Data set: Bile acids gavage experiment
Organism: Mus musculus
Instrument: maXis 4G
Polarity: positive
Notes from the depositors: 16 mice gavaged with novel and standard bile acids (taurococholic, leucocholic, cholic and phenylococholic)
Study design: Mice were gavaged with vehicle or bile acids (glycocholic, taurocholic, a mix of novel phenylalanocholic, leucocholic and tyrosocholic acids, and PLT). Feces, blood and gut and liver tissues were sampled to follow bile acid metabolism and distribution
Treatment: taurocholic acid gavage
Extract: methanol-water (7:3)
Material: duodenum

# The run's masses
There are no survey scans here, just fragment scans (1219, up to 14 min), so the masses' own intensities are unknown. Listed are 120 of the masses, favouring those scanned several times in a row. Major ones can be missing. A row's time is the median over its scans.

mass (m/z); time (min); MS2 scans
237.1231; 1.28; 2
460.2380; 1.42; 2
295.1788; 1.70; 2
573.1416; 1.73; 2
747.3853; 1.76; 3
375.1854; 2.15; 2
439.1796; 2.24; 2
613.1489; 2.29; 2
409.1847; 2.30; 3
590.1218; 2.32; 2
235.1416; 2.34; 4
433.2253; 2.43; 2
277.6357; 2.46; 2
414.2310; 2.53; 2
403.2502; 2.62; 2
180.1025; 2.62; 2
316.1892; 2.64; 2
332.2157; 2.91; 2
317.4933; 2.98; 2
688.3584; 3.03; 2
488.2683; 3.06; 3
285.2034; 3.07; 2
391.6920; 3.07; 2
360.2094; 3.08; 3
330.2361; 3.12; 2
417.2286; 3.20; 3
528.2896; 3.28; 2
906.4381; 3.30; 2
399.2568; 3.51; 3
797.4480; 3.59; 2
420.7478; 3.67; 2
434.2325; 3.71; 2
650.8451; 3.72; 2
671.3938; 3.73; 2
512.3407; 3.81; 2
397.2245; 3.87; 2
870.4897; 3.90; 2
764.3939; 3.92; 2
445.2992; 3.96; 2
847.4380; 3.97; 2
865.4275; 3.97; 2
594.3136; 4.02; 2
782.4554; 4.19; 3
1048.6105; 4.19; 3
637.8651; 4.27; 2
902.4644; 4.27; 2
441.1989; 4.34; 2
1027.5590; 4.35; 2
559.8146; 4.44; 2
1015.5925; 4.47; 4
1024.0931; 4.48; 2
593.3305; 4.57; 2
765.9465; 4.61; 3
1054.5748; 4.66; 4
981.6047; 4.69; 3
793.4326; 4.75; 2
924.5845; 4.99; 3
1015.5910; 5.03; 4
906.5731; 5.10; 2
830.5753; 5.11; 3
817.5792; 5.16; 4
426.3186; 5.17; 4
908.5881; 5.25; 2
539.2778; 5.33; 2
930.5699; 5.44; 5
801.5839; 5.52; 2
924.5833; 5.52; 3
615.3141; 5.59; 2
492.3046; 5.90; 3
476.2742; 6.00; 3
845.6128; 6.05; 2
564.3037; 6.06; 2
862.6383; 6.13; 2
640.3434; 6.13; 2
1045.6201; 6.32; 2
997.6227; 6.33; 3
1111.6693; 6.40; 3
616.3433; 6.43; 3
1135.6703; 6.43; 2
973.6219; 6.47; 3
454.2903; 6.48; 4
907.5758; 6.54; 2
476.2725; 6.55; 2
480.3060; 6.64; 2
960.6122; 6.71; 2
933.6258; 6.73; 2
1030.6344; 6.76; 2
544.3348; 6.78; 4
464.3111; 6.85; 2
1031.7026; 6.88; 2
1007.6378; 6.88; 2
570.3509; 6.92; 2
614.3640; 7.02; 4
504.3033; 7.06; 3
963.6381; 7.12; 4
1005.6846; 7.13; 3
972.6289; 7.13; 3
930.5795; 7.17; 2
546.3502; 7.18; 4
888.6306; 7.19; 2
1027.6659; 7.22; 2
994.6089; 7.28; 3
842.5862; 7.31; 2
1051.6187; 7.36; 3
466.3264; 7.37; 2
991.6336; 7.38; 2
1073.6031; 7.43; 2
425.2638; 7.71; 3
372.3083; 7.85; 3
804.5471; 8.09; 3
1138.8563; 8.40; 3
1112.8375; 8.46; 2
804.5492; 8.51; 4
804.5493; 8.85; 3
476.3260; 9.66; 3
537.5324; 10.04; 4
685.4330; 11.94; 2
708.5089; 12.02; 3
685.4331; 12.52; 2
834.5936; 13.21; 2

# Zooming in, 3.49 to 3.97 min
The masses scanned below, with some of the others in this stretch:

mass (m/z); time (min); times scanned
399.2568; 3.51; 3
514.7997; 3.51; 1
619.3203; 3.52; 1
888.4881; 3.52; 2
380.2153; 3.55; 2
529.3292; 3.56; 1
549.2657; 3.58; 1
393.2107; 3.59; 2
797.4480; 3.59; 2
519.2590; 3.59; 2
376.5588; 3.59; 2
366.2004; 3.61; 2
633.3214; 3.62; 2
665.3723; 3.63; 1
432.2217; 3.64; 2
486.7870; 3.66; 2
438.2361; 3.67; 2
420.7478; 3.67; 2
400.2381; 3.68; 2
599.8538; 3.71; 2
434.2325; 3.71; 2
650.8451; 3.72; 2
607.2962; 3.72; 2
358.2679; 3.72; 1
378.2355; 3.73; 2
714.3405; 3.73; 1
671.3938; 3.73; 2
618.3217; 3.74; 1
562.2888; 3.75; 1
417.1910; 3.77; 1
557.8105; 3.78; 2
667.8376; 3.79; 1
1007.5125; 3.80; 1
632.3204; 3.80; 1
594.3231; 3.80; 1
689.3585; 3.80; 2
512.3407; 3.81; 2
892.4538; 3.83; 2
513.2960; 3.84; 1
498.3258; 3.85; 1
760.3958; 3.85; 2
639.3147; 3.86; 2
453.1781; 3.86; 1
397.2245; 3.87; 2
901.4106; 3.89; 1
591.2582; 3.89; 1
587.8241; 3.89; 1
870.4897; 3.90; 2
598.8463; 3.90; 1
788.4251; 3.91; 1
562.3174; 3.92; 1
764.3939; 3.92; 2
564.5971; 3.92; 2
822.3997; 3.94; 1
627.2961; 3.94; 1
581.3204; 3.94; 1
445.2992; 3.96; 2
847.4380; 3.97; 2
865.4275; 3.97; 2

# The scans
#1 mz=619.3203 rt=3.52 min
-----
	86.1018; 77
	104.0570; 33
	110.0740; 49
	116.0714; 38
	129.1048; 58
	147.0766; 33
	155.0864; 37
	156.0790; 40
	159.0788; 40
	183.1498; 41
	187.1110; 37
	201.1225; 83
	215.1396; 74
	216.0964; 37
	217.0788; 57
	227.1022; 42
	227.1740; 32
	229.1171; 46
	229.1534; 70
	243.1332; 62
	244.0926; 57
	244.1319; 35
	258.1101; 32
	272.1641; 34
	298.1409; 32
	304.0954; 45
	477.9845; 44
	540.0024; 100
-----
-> Low-mass fragments fit 155.0864 C12H11+, 147.0766 C5H11N2O3+, 116.0714 C5H10NO2+. Formula: undetermined. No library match.

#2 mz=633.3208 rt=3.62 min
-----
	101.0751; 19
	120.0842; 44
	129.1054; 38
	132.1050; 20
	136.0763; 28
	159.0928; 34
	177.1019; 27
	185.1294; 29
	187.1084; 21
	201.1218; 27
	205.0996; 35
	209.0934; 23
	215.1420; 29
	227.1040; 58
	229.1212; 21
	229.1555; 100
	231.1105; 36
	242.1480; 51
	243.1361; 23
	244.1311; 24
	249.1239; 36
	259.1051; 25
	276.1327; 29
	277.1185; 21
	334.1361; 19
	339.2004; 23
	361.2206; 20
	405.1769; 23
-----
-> Low-mass fragments fit 159.0928 C10H11N2+, 136.0763 C8H10NO+. Formula: undetermined. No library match.

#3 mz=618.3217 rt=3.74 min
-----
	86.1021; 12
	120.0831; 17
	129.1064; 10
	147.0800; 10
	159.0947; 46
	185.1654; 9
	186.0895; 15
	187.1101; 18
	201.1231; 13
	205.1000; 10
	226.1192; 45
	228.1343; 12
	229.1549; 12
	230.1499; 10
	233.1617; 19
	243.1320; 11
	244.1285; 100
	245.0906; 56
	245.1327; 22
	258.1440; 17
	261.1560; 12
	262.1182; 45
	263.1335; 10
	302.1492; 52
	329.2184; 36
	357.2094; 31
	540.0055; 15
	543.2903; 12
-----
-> Ion formula probably C29H44N7O8+. The call may need more than this one scan. (p = 0.54).
Annotated peaks: m/z 185.1654 C10H21N2O+; m/z 226.1192 C10H16N3O3+; m/z 228.1343 C10H18N3O3+; m/z 229.1549 C11H21N2O3+; m/z 230.1499 C10H20N3O3+; m/z 233.1617 C9H21N4O3+; m/z 243.1320 C6H19N4O6+; m/z 244.1285 C8H16N6O3+•; m/z 258.1440 C9H18N6O3+•; m/z 261.1560 C10H21N4O4+; m/z 357.2094 C11H29N6O7+

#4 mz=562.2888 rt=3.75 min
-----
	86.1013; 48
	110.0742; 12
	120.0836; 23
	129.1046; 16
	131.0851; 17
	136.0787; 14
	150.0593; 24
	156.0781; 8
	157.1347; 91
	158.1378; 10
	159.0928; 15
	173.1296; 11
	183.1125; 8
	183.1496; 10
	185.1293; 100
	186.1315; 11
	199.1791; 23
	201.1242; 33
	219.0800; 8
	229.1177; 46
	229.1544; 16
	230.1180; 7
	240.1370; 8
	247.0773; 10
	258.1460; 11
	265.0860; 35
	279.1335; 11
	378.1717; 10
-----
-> Low-mass fragments fit 159.0928 C10H11N2+, 157.1347 C8H17N2O+. Formula: undetermined. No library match.

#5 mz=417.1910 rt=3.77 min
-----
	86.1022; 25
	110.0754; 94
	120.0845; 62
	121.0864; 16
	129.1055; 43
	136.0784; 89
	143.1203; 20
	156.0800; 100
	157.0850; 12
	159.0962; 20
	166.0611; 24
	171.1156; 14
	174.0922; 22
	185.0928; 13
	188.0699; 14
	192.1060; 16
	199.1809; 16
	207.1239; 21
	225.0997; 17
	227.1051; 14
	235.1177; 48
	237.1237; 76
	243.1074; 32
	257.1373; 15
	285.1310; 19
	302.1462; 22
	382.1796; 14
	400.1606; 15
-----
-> Formula: undetermined. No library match.

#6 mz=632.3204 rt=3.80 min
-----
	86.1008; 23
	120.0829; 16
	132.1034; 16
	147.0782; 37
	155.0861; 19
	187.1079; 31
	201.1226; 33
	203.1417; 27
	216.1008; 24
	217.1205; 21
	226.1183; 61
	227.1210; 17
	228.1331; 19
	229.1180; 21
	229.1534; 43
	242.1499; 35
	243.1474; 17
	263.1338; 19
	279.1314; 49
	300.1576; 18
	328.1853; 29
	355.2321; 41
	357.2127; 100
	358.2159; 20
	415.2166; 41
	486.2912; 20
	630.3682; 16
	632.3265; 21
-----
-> Ion formula probably C26H46N7O11+. The call may need more than this one scan. (p = 0.57).
Annotated peaks: m/z 132.1034 C6H14NO2+; m/z 155.0861 C12H11+; m/z 187.1079 C8H15N2O3+; m/z 203.1417 C12H17N3+•; m/z 216.1008 C9H10N7+; m/z 217.1205 C10H13N6+; m/z 226.1183 C8H14N6O2+•; m/z 228.1331 C8H16N6O2+•; m/z 242.1499 C11H20N3O3+; m/z 279.1314 C9H19N4O6+; m/z 355.2321 C12H31N6O6+; m/z 357.2127 C15H33O9+; m/z 415.2166 C13H31N6O9+; m/z 632.3265 C26H46N7O11+ precursor

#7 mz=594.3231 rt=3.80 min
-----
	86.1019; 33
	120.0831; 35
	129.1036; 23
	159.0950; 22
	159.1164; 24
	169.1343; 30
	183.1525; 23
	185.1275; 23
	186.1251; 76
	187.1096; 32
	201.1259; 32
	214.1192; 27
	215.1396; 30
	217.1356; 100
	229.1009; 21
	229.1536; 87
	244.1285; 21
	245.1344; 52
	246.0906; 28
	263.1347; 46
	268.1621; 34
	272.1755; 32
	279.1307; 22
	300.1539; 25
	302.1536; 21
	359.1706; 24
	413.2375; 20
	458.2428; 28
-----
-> Low-mass fragments fit 169.1343 C9H17N2O+. Formula: undetermined. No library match.

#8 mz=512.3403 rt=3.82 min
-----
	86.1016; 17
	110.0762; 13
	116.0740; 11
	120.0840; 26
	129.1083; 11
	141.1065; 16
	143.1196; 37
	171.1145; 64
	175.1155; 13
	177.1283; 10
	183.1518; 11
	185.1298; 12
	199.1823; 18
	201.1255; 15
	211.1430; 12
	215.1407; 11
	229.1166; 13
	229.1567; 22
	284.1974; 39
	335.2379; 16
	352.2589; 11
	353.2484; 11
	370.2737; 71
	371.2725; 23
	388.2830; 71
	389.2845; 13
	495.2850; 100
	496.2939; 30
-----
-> Ion formula probably C25H46N5O6+. This scan alone may not settle the call.

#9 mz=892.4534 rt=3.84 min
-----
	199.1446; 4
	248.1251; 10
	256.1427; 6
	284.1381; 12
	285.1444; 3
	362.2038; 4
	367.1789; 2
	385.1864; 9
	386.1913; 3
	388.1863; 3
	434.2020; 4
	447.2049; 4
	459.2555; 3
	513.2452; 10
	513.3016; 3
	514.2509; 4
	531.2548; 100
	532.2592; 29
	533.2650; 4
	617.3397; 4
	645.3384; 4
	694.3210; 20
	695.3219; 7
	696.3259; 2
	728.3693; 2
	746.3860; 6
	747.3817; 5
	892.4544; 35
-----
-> [M+H]+ of C44H61N9O11; probably CC(C)C(N)C(=O)NC(C(=O)NC(Cc1ccc(O)cc1)C(=O)N1CCCC1C(=O)NC(Cc1c[nH]c2ccccc12)C(=O)NC(C(=O)NC(CCC(N)=O)C(=O)O)C(C)O)C(C)C or a near isomer. (p = 0.76). Likely class: Polypeptides.
Annotated peaks: m/z 284.1381 C12H14N9+; m/z 746.3860 C34H52N9O10+; m/z 892.4544 C44H62N9O11+ precursor

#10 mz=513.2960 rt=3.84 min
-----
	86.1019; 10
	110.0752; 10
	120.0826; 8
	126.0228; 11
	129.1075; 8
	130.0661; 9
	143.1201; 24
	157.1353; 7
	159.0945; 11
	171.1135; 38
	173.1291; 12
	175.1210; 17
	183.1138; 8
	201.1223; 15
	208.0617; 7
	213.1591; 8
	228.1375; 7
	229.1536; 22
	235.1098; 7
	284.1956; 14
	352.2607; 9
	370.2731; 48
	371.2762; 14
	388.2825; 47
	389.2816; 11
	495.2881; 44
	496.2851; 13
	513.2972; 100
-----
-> Low-mass fragments fit 173.1291 C8H17N2O2+, 171.1135 C8H15N2O2+, 130.0661 C9H8N+. Formula: undetermined. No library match.

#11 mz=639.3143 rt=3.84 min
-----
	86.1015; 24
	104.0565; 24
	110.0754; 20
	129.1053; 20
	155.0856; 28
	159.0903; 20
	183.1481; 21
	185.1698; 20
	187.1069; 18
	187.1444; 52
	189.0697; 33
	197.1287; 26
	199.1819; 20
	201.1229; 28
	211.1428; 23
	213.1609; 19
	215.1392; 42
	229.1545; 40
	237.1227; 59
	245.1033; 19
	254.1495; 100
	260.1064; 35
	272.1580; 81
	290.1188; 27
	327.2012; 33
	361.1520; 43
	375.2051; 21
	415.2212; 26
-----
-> Ion C29H47N6O8S+, likely [M+H]+ of C29H46N6O8S; structure open. (p = 0.83). Likely class: Carboxylic acids and derivatives.
Annotated peaks: m/z 155.0856 C12H11+; m/z 187.1444 C9H19N2O2+; m/z 197.1287 C10H17N2O2+; m/z 199.1819 C11H23N2O+; m/z 211.1428 C9H17N5O+•; m/z 213.1609 C11H21N2O2+; m/z 215.1392 C10H19N2O3+; m/z 272.1580 C7H22N5O6+

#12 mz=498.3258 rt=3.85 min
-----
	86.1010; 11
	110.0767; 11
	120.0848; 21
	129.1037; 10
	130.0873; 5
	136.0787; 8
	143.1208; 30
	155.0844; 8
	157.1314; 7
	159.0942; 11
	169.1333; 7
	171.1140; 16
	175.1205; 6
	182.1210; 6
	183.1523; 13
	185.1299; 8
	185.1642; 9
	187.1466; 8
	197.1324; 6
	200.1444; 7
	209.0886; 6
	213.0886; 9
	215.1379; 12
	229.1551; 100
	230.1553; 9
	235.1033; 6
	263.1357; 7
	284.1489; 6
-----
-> Ion formula probably C24H44N5O6+. (p = 0.60).
Ranked candidates for C24H43N5O6 [M+H]+: CC(C)CC(NC(=O)C1CCCN1C(=O)C(NC(=O)C(NC(=O)C(C)N)C(C)C)C(C)C)C(=O)O (5%); CCC(C)C(NC(=O)C(NC(=O)C(NC(=O)C(C)N)C(C)C)C(C)C)C(=O)N1CCCC1C(=O)O (in silico) (5%); something else (90%)
Annotated peaks: m/z 129.1037 C6H13N2O+; m/z 130.0873 C6H12NO2+; m/z 169.1333 C9H17N2O+; m/z 171.1140 C8H15N2O2+; m/z 175.1205 C6H15N4O2+; m/z 185.1299 C9H17N2O2+; m/z 197.1324 C15H17+; m/z 200.1444 C14H18N+; m/z 209.0886 C5H13N4O5+; m/z 213.0886 C9H13N2O4+; m/z 229.1551 C11H21N2O3+; m/z 230.1553 C15H20NO+; m/z 263.1357 C9H19N4O5+

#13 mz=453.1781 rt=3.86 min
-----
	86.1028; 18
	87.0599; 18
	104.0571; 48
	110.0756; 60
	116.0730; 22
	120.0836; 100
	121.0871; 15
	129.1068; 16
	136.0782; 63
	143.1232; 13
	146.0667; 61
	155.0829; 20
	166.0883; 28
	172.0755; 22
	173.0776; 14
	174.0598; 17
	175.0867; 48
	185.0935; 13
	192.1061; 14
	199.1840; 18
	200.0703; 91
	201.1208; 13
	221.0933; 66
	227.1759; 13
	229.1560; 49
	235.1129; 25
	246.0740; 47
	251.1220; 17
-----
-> Ion C20H29N4O6S+, likely [M+H]+ of C20H28N4O6S; structure open. (p = 0.90).
Ranked candidates for C20H28N4O6S [M+H]+: CSCCC(NC(C)=O)C(=O)NC(CC(N)=O)C(=O)NC(Cc1ccccc1)C(=O)O (in silico) (23%); something else (77%)
Annotated peaks: m/z 155.0829 C7H11N2O2+; m/z 172.0755 C11H10NO+; m/z 174.0598 C7H12NO2S+; m/z 175.0867 C10H11N2O+; m/z 185.0935 C8H13N2O3+; m/z 192.1061 C8H18NO2S+; m/z 200.0703 C4H14N3O4S+; m/z 221.0933 C11H13N2O3+; m/z 227.1759 C12H23N2O2+; m/z 229.1560 C11H21N2O3+; m/z 246.0740 C8H12N3O6+; m/z 251.1220 C13H19N2OS+

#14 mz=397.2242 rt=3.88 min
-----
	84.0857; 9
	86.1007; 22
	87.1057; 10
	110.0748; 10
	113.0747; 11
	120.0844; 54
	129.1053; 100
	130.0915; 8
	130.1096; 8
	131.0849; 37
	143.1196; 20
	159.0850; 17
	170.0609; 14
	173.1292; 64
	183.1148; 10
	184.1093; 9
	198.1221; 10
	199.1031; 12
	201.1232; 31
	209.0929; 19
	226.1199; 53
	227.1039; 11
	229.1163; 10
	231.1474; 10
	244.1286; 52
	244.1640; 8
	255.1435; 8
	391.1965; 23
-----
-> Low-mass fragments fit 173.1292 C8H17N2O2+. Formula: undetermined. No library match.

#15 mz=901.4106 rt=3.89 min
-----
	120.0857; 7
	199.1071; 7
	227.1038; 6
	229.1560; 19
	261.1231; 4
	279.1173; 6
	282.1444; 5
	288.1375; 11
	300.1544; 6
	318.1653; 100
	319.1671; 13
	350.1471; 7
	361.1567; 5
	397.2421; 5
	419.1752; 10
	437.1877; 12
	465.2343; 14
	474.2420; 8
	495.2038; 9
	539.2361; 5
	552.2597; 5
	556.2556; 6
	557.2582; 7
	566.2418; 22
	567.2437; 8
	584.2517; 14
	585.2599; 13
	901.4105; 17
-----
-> Ion formula probably C42H61N8O12S+. (p = 0.58).
Annotated peaks: m/z 229.1560 C11H21N2O3+; m/z 300.1544 C17H22N3S+; m/z 318.1653 C17H24N3OS+; m/z 901.4105 C42H61N8O12S+ precursor

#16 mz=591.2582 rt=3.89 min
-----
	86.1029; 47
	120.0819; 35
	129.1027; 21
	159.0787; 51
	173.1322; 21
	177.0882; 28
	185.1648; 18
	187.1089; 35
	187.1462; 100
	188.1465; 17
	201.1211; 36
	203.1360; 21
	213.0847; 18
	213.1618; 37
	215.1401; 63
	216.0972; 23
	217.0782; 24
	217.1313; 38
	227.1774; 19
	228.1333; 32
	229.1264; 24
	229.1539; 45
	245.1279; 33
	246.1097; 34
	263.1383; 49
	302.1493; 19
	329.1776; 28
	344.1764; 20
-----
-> Low-mass fragments fit 129.1027 C6H13N2O+, 120.0819 C8H10N+. Formula: undetermined. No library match.

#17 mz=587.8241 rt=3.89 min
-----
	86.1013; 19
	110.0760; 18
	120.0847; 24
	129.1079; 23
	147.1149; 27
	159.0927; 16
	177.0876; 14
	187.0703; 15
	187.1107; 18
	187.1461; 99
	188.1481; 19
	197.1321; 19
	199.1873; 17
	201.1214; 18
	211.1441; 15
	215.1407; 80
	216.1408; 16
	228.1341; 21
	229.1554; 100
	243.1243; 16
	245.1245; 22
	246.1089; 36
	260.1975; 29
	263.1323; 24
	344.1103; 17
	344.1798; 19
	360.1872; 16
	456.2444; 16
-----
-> Low-mass fragments fit 159.0927 C10H11N2+. Formula: undetermined. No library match.

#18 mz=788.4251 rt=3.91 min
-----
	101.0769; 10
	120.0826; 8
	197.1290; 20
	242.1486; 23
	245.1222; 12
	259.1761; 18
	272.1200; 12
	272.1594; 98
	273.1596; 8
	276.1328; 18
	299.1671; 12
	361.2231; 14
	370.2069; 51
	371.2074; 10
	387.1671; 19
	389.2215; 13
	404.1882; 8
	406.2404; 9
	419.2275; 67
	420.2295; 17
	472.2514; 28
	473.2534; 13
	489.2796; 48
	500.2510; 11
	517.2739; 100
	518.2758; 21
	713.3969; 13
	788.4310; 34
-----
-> Ion formula probably C37H58N9O10+. (p = 0.53).
Annotated peaks: m/z 197.1290 C10H17N2O2+; m/z 276.1328 C10H14N9O+; m/z 788.4310 C37H58N9O10+ precursor

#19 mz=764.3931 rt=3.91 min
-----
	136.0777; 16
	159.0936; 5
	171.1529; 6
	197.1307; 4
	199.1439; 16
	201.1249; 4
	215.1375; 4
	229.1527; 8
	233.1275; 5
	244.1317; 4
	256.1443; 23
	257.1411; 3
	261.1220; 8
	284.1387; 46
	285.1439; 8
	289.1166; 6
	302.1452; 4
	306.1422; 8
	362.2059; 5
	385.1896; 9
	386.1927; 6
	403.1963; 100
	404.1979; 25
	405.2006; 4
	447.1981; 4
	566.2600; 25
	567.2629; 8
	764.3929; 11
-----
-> [M+H]+ of C39H53N7O9; probably CC(C)C(N)C(=O)NC(C(=O)NC(Cc1ccc(O)cc1)C(=O)N1CCCC1C(=O)NC(Cc1c[nH]c2ccccc12)C(=O)NC(C(=O)O)C(C)O)C(C)C or a near isomer. (p = 0.73). Likely class: Polypeptides.
Annotated peaks: m/z 244.1317 C11H14N7+; m/z 302.1452 C10H24NO9+; m/z 306.1422 C10H20N5O6+; m/z 385.1896 C20H25N4O4+; m/z 566.2600 C24H36N7O9+; m/z 764.3929 C39H54N7O9+ precursor

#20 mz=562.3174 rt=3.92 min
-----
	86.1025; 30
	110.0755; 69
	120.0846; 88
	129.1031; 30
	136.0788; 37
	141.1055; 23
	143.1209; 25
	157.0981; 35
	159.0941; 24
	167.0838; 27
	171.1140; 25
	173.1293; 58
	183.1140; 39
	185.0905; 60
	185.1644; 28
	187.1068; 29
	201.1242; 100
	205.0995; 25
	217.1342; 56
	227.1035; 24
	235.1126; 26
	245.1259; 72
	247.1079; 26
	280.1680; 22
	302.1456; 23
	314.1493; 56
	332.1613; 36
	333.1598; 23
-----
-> Ion formula probably C28H44N5O7+. This scan alone may not settle the call. (p = 0.64).
Annotated peaks: m/z 129.1031 C6H13N2O+; m/z 157.0981 C7H13N2O2+; m/z 171.1140 C8H15N2O2+; m/z 173.1293 C8H17N2O2+; m/z 183.1140 C9H15N2O2+; m/z 185.0905 C6H11N5O2+•; m/z 201.1242 C9H17N2O3+; m/z 217.1342 C13H17N2O+; m/z 227.1035 C10H15N2O4+; m/z 235.1126 C17H15O+; m/z 245.1259 C9H17N4O4+; m/z 247.1079 C13H15N2O3+; m/z 302.1456 C11H20N5O5+; m/z 314.1493 C14H22N2O6+•; m/z 332.1613 C17H22N3O4+; m/z 333.1598 C18H23NO5+•

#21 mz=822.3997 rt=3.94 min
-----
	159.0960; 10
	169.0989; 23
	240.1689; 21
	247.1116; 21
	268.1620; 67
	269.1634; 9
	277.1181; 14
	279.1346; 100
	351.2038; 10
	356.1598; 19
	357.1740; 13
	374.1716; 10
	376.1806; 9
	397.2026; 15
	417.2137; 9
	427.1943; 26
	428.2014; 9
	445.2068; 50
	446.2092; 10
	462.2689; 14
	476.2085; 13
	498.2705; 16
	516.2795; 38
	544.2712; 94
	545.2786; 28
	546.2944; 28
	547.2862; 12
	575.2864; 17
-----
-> Ion C41H56N7O11+, likely [M+H]+ of C41H55N7O11; structure open. (p = 0.83). Likely class: Carboxylic acids and derivatives.
Annotated peaks: m/z 268.1620 C8H22N5O5+; m/z 279.1346 C14H19N2O4+; m/z 374.1716 C19H24N3O5+; m/z 476.2085 C28H30NO6+; m/z 516.2795 C21H38N7O8+

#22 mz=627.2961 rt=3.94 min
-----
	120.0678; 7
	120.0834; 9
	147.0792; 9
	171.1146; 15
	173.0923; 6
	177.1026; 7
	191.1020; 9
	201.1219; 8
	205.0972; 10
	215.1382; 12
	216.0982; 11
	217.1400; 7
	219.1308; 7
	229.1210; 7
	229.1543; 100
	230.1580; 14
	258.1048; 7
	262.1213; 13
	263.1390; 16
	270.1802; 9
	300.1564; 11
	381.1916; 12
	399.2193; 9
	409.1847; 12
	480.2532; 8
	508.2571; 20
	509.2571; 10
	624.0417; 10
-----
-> Low-mass fragments fit 173.0923 C7H13N2O3+. Formula: undetermined. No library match.

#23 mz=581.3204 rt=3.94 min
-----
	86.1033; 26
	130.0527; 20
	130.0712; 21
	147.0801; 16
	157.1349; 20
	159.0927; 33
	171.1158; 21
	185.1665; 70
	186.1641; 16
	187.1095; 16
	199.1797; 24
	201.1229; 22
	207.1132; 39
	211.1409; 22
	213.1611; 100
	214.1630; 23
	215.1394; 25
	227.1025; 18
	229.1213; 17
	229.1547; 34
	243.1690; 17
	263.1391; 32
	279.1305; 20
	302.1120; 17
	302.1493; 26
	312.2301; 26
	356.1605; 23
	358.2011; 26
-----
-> Low-mass fragments fit 159.0927 C10H11N2+, 157.1349 C8H17N2O+. Formula: undetermined. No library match.

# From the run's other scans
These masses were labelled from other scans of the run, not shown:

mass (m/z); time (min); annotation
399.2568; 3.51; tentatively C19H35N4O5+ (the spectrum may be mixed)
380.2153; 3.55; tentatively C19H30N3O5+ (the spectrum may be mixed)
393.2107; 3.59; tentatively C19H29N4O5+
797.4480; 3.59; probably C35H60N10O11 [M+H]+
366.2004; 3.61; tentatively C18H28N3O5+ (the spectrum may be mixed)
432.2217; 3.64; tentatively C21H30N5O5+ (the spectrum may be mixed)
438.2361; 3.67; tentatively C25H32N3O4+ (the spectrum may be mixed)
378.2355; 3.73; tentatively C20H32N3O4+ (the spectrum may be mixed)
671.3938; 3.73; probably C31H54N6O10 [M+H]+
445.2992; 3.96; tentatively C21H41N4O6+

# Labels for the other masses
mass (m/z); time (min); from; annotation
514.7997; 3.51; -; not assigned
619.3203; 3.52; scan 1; not assigned
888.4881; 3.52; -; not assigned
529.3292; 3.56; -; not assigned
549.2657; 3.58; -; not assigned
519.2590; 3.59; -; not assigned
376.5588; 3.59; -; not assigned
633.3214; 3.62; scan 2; not assigned
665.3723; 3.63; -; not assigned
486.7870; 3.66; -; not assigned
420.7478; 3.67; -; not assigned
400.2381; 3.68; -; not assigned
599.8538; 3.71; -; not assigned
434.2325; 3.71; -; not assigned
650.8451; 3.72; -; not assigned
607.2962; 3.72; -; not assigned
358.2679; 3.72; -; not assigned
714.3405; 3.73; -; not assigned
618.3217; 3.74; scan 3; tentatively C29H44N7O8+
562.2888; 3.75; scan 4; not assigned
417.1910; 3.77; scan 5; not assigned
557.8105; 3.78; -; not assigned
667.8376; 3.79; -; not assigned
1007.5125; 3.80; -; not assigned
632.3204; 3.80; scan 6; tentatively C26H46N7O11+
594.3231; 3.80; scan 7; not assigned
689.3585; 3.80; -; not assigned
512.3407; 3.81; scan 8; tentatively C25H46N5O6+
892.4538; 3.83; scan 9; likely CC(C)C(N)C(=O)NC(C(=O)NC(Cc1ccc(O)cc1)C(=O)N1CCCC1C(=O)NC(Cc1c[nH]c2ccccc12)C(=O)NC(C(=O)NC(CCC(N)=O)C(=O)O)C(C)O)C(C)C or an isomer, C44H61N9O11 [M+H]+
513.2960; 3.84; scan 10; not assigned
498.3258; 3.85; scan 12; tentatively C24H44N5O6+
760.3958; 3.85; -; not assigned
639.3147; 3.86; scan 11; probably C29H46N6O8S [M+H]+
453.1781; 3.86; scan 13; probably C20H28N4O6S [M+H]+
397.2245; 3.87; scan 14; not assigned
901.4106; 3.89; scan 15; tentatively C42H61N8O12S+
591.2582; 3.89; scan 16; not assigned
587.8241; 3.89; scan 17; not assigned
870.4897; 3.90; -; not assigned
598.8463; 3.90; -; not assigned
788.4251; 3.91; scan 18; tentatively C37H58N9O10+
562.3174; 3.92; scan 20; tentatively C28H44N5O7+
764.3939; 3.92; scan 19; likely CC(C)C(N)C(=O)NC(C(=O)NC(Cc1ccc(O)cc1)C(=O)N1CCCC1C(=O)NC(Cc1c[nH]c2ccccc12)C(=O)NC(C(=O)O)C(C)O)C(C)C or an isomer, C39H53N7O9 [M+H]+
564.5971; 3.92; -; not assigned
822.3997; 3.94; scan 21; probably C41H55N7O11 [M+H]+
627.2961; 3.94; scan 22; not assigned
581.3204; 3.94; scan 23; not assigned
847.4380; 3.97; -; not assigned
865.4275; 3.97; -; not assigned